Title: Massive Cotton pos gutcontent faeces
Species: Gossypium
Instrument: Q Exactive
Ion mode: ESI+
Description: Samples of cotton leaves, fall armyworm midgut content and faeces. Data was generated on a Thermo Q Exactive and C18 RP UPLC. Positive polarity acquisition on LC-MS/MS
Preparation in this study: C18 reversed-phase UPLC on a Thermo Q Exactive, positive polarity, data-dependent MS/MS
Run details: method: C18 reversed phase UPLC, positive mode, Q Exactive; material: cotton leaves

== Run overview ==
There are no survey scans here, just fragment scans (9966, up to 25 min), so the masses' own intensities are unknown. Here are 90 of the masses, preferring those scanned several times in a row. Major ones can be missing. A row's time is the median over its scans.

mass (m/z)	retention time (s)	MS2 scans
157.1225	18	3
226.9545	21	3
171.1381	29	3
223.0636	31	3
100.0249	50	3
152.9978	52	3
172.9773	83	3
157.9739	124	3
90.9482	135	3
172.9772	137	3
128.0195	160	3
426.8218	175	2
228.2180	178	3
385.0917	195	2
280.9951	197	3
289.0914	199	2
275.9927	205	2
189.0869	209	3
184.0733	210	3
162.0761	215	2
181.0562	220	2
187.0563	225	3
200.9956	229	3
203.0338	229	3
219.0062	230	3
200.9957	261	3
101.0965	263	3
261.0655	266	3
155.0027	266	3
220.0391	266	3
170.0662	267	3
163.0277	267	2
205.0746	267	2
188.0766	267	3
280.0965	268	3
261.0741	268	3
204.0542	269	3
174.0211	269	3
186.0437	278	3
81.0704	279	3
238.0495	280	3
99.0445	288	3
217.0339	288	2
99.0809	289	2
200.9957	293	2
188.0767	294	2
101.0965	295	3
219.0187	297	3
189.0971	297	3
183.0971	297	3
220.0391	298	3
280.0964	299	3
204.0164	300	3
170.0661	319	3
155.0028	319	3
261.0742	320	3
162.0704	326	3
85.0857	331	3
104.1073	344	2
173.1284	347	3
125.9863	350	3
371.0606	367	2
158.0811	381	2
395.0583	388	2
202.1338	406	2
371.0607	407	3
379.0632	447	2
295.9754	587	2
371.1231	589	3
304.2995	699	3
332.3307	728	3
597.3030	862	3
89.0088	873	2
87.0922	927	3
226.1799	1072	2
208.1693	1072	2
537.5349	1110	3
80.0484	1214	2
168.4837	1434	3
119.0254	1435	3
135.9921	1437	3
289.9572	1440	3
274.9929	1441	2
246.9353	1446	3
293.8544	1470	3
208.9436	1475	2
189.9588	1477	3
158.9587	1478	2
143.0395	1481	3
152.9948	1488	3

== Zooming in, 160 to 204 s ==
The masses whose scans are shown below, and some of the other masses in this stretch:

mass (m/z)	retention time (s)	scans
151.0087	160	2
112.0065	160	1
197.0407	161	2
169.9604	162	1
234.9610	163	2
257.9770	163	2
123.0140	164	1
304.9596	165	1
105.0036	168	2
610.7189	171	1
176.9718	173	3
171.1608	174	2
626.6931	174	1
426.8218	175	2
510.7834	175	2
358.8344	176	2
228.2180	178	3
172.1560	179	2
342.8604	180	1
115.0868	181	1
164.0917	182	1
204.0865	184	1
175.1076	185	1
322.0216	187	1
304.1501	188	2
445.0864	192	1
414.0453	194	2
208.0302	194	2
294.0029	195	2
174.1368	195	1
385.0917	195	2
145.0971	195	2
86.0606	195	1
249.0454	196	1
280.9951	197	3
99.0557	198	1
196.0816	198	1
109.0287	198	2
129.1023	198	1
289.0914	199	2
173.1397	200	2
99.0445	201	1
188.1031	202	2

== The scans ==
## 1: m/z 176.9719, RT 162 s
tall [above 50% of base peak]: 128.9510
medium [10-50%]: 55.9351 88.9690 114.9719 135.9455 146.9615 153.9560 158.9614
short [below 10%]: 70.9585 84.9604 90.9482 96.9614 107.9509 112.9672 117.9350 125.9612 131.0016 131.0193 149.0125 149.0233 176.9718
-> Likely inorganic or metal-containing ion.

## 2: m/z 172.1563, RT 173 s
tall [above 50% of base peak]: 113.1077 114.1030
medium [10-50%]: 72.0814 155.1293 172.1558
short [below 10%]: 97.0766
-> C7H18N5+; most likely C7H17N5 as [M+H]+. No structure assigned.
Fragment ions:
72.0814 = C4H10N+ loss of C3H8N4
97.0766 = C5H9N2+ loss of C2H9N3
113.1077 = C6H13N2+ loss of CH5N3
114.1030 = C5H12N3+ loss of C2H6N2
155.1293 = C7H15N4+ loss of NH3
172.1558 = precursor

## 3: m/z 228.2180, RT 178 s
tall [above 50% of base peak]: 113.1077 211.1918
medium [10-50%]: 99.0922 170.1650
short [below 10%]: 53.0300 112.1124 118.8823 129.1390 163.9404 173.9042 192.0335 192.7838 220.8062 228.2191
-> C11H26N5+; most likely C11H25N5 as [M+H]+. No structure assigned.
Fragment ions:
99.0922 = C5H11N2+ loss of C6H15N3
112.1124 = C7H14N+ loss of C4H12N4
113.1077 = C6H13N2+ loss of C5H13N3
170.1650 = C9H20N3+ loss of C2H6N2
211.1918 = C11H23N4+ loss of NH3
228.2191 = precursor

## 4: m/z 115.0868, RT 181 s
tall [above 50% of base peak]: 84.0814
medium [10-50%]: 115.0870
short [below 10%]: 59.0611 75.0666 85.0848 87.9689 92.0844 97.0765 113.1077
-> C5H11N2O+; most likely C5H10N2O as [M+H]+. No structure assigned.

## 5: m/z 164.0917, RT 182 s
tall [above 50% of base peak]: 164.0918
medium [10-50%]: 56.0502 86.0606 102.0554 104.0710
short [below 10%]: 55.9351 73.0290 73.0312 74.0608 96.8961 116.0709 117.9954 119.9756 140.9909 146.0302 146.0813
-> C6H14NO4+; most likely C6H13NO4 as [M+H]+. No structure assigned.
Chance of each structure for C6H13NO4 [M+H]+:
0.10 3-(2,3-dihydroxypropylamino)propanoic acid, O=C(O)CCNCC(O)CO
0.90 not listed
Fragment ions:
56.0502 = C3H6N+ loss of C3H8O4
73.0290 = C3H5O2+ loss of C3H9NO2
74.0608 = C3H8NO+ loss of C3H6O3
86.0606 = C4H8NO+ loss of C2H6O3
102.0554 = C4H8NO2+ loss of C2H6O2
104.0710 = C4H10NO2+ loss of C2H4O2
116.0709 = C5H10NO2+ loss of CH4O2
146.0813 = C6H12NO3+ loss of H2O
164.0918 = precursor

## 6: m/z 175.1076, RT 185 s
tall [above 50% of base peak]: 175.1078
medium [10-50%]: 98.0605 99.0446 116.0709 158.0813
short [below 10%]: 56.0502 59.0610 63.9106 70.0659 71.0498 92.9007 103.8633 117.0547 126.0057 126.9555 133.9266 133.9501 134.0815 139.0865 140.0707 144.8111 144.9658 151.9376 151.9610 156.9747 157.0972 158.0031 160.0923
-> C7H15N2O3+; most likely C7H14N2O3 as [M+H]+. No structure assigned.
Fragment ions:
70.0659 = C4H8N+ loss of C3H7NO3
71.0498 = C4H7O+ loss of C3H8N2O2
98.0605 = C5H8NO+ loss of C2H7NO2
99.0446 = C5H7O2+ loss of C2H8N2O
116.0709 = C5H10NO2+ loss of C2H5NO
117.0547 = C5H9O3+ loss of C2H6N2
134.0815 = C5H12NO3+ loss of C2H3N
139.0865 = C7H11N2O+ loss of 2 H2O
140.0707 = C7H10NO2+ loss of H2O + NH3
157.0972 = C7H13N2O2+ loss of H2O
158.0813 = C7H12NO3+ loss of NH3
175.1078 = precursor

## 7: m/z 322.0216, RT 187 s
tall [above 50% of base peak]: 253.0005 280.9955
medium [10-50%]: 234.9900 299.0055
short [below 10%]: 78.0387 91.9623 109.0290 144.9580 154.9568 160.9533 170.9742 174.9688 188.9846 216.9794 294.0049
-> Candidate ion formulas, none certain: C8H15NNaO7P2+, score 0.41.

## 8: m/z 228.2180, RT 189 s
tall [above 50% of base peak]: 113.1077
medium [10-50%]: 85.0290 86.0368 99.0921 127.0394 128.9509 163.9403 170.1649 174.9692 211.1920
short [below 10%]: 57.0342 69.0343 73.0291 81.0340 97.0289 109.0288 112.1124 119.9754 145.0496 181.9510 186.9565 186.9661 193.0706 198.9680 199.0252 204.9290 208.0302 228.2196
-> C11H26N5+; most likely C11H25N5 as [M+H]+. No structure assigned. A better scan would help confirm this.
Fragment ions:
99.0921 = C5H11N2+ loss of C6H15N3
112.1124 = C7H14N+ loss of C4H12N4
113.1077 = C6H13N2+ loss of C5H13N3
170.1649 = C9H20N3+ loss of C2H6N2
211.1920 = C11H23N4+ loss of NH3
228.2196 = precursor

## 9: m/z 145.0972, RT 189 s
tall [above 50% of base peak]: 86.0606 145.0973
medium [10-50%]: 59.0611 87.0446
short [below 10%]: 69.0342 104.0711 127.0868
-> C6H13N2O2+; most likely C6H12N2O2 as [M+H]+. No structure assigned.
Chance of each structure for C6H12N2O2 [M+H]+:
0.12 CC(N)=NCCCC(=O)O (in silico)
0.88 not listed
Fragment ions:
59.0611 = C2H7N2+ loss of C4H6O2
86.0606 = C4H8NO+ loss of C2H5NO
87.0446 = C4H7O2+ loss of C2H6N2
104.0711 = C4H10NO2+ loss of C2H3N
127.0868 = C6H11N2O+ loss of H2O
145.0973 = precursor

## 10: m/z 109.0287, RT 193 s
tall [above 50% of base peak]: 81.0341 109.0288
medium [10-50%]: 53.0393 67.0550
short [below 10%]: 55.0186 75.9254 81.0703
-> Composition C6H5O2+; not identified further.
Chance of each structure:
0.27 1,4-benzoquinone, O=C1C=CC(=O)C=C1 as [M+H]+
0.10 5-Hydroxymethyl-2-furancarboxaldehyde, O=Cc1ccc(CO)o1 as [M+H-H2O]+
0.06 1,2-Benzoquinone, O=C1C=CC=CC1=O as [M+H]+
0.57 not listed
Fragment ions:
53.0393 = C4H5+ loss of C2O2
55.0186 = C3H3O+ loss of C3H2O
81.0341 = C5H5O+ loss of CO
109.0288 = precursor

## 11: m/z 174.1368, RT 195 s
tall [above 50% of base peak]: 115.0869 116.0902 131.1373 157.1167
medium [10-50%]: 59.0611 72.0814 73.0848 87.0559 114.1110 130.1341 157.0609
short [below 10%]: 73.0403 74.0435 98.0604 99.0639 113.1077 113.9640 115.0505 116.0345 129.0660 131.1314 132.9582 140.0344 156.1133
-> By mass alone: 130.1341 C6H16N3+, 115.0869 C5H11N2O+, 87.0559 C3H7N2O+, 73.0403 C2H5N2O+, 59.0611 C2H7N2+.

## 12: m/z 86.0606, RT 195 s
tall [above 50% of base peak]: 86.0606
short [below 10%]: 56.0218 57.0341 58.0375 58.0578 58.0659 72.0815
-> Mass differences fit CO to 58.0659. By mass alone: 58.0659 C3H8N+, 57.0341 C3H5O+.

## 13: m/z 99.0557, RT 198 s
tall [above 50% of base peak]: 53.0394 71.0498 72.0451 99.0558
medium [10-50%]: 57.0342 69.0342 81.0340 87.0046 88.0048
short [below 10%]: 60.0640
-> C4H7N2O+; most likely C4H6N2O as [M+H]+. No structure assigned.

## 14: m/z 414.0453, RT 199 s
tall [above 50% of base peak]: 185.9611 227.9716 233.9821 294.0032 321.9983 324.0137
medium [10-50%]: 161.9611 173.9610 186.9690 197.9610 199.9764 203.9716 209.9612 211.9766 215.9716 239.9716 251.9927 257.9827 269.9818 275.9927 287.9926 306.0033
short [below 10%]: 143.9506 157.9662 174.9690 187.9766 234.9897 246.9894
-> Likely inorganic or metal-containing ion.

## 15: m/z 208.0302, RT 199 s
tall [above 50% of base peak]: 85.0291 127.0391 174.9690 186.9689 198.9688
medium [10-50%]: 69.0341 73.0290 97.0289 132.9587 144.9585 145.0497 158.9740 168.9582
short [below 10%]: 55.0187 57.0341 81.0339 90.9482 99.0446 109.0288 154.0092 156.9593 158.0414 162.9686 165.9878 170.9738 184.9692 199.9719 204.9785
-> By mass alone: 55.0187 C3H3O+.

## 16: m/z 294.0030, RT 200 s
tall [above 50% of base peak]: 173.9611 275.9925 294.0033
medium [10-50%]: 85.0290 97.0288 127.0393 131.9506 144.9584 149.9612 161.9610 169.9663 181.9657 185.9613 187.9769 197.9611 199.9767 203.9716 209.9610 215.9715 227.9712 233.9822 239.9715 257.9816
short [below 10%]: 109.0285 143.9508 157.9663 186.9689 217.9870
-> Likely inorganic or metal-containing ion.

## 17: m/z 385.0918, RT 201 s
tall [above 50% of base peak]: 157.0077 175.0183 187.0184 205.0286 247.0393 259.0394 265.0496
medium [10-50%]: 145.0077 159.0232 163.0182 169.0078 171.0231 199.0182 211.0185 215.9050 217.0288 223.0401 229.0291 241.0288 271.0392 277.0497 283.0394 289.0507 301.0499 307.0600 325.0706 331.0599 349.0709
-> Candidate ion formulas, none certain: C12H21N2O10S+, score 0.11. Mass differences fit 2 H2O to 349.0709, C6H10O5 to 223.0401, C6H12O6 to 205.0286.

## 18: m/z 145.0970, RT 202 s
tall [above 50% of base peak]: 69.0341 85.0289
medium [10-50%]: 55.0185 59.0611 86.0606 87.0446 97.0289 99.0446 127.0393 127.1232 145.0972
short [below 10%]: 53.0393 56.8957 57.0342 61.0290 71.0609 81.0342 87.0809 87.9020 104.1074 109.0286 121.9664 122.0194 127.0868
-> C6H13N2O2+; most likely C6H12N2O2 as [M+H]+. No structure assigned.
Fragment ions:
53.0393 = C4H5+ loss of C2H8N2O2
55.0185 = C3H3O+ loss of C3H10N2O
57.0342 = C3H5O+ loss of C3H8N2O
59.0611 = C2H7N2+ loss of C4H6O2
61.0290 = C2H5O2+ loss of C4H8N2
69.0341 = C4H5O+ loss of C2H8N2O
71.0609 = C3H7N2+ loss of C3H6O2
81.0342 = C5H5O+
85.0289 = C4H5O2+ loss of C2H8N2
86.0606 = C4H8NO+ loss of C2H5NO
87.0446 = C4H7O2+ loss of C2H6N2
87.0809 = C5H11O+ loss of CH2N2O
99.0446 = C5H7O2+ loss of CH6N2
127.0868 = C6H11N2O+ loss of H2O
145.0972 = precursor

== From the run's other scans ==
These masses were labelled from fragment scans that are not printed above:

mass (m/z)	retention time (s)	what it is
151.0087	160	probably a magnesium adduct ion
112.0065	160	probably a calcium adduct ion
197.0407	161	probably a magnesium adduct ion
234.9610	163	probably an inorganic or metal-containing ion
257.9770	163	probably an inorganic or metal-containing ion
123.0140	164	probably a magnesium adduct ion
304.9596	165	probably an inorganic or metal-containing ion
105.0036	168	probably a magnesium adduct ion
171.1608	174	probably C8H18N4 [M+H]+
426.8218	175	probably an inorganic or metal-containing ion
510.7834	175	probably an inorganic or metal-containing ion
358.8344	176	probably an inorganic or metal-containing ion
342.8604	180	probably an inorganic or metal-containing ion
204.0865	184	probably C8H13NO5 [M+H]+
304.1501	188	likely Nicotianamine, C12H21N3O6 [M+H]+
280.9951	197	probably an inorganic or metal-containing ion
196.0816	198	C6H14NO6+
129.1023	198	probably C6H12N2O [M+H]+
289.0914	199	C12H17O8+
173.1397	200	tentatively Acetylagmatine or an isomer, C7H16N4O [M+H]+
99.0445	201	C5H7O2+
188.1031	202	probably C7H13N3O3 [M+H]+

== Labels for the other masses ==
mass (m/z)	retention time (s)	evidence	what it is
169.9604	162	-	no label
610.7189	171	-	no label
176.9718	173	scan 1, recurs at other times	probably an inorganic or metal-containing ion (perhaps background, or a peak's tail)
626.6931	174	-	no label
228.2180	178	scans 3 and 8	probably C11H25N5 [M+H]+
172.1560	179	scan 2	probably C7H17N5 [M+H]+
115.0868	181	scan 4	probably C5H10N2O [M+H]+
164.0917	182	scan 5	probably C6H13NO4 [M+H]+
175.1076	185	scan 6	probably C7H14N2O3 [M+H]+
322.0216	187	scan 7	no label
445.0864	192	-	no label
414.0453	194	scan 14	probably an inorganic or metal-containing ion
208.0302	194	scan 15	no label
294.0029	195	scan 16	probably an inorganic or metal-containing ion
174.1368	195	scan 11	no label
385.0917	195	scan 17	no label
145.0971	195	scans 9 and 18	probably C6H12N2O2 [M+H]+
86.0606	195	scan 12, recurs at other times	no label (perhaps background, or a peak's tail)
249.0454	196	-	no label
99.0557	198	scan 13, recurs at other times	probably C4H6N2O [M+H]+ (perhaps background, or a peak's tail)
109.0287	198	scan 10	C6H5O2+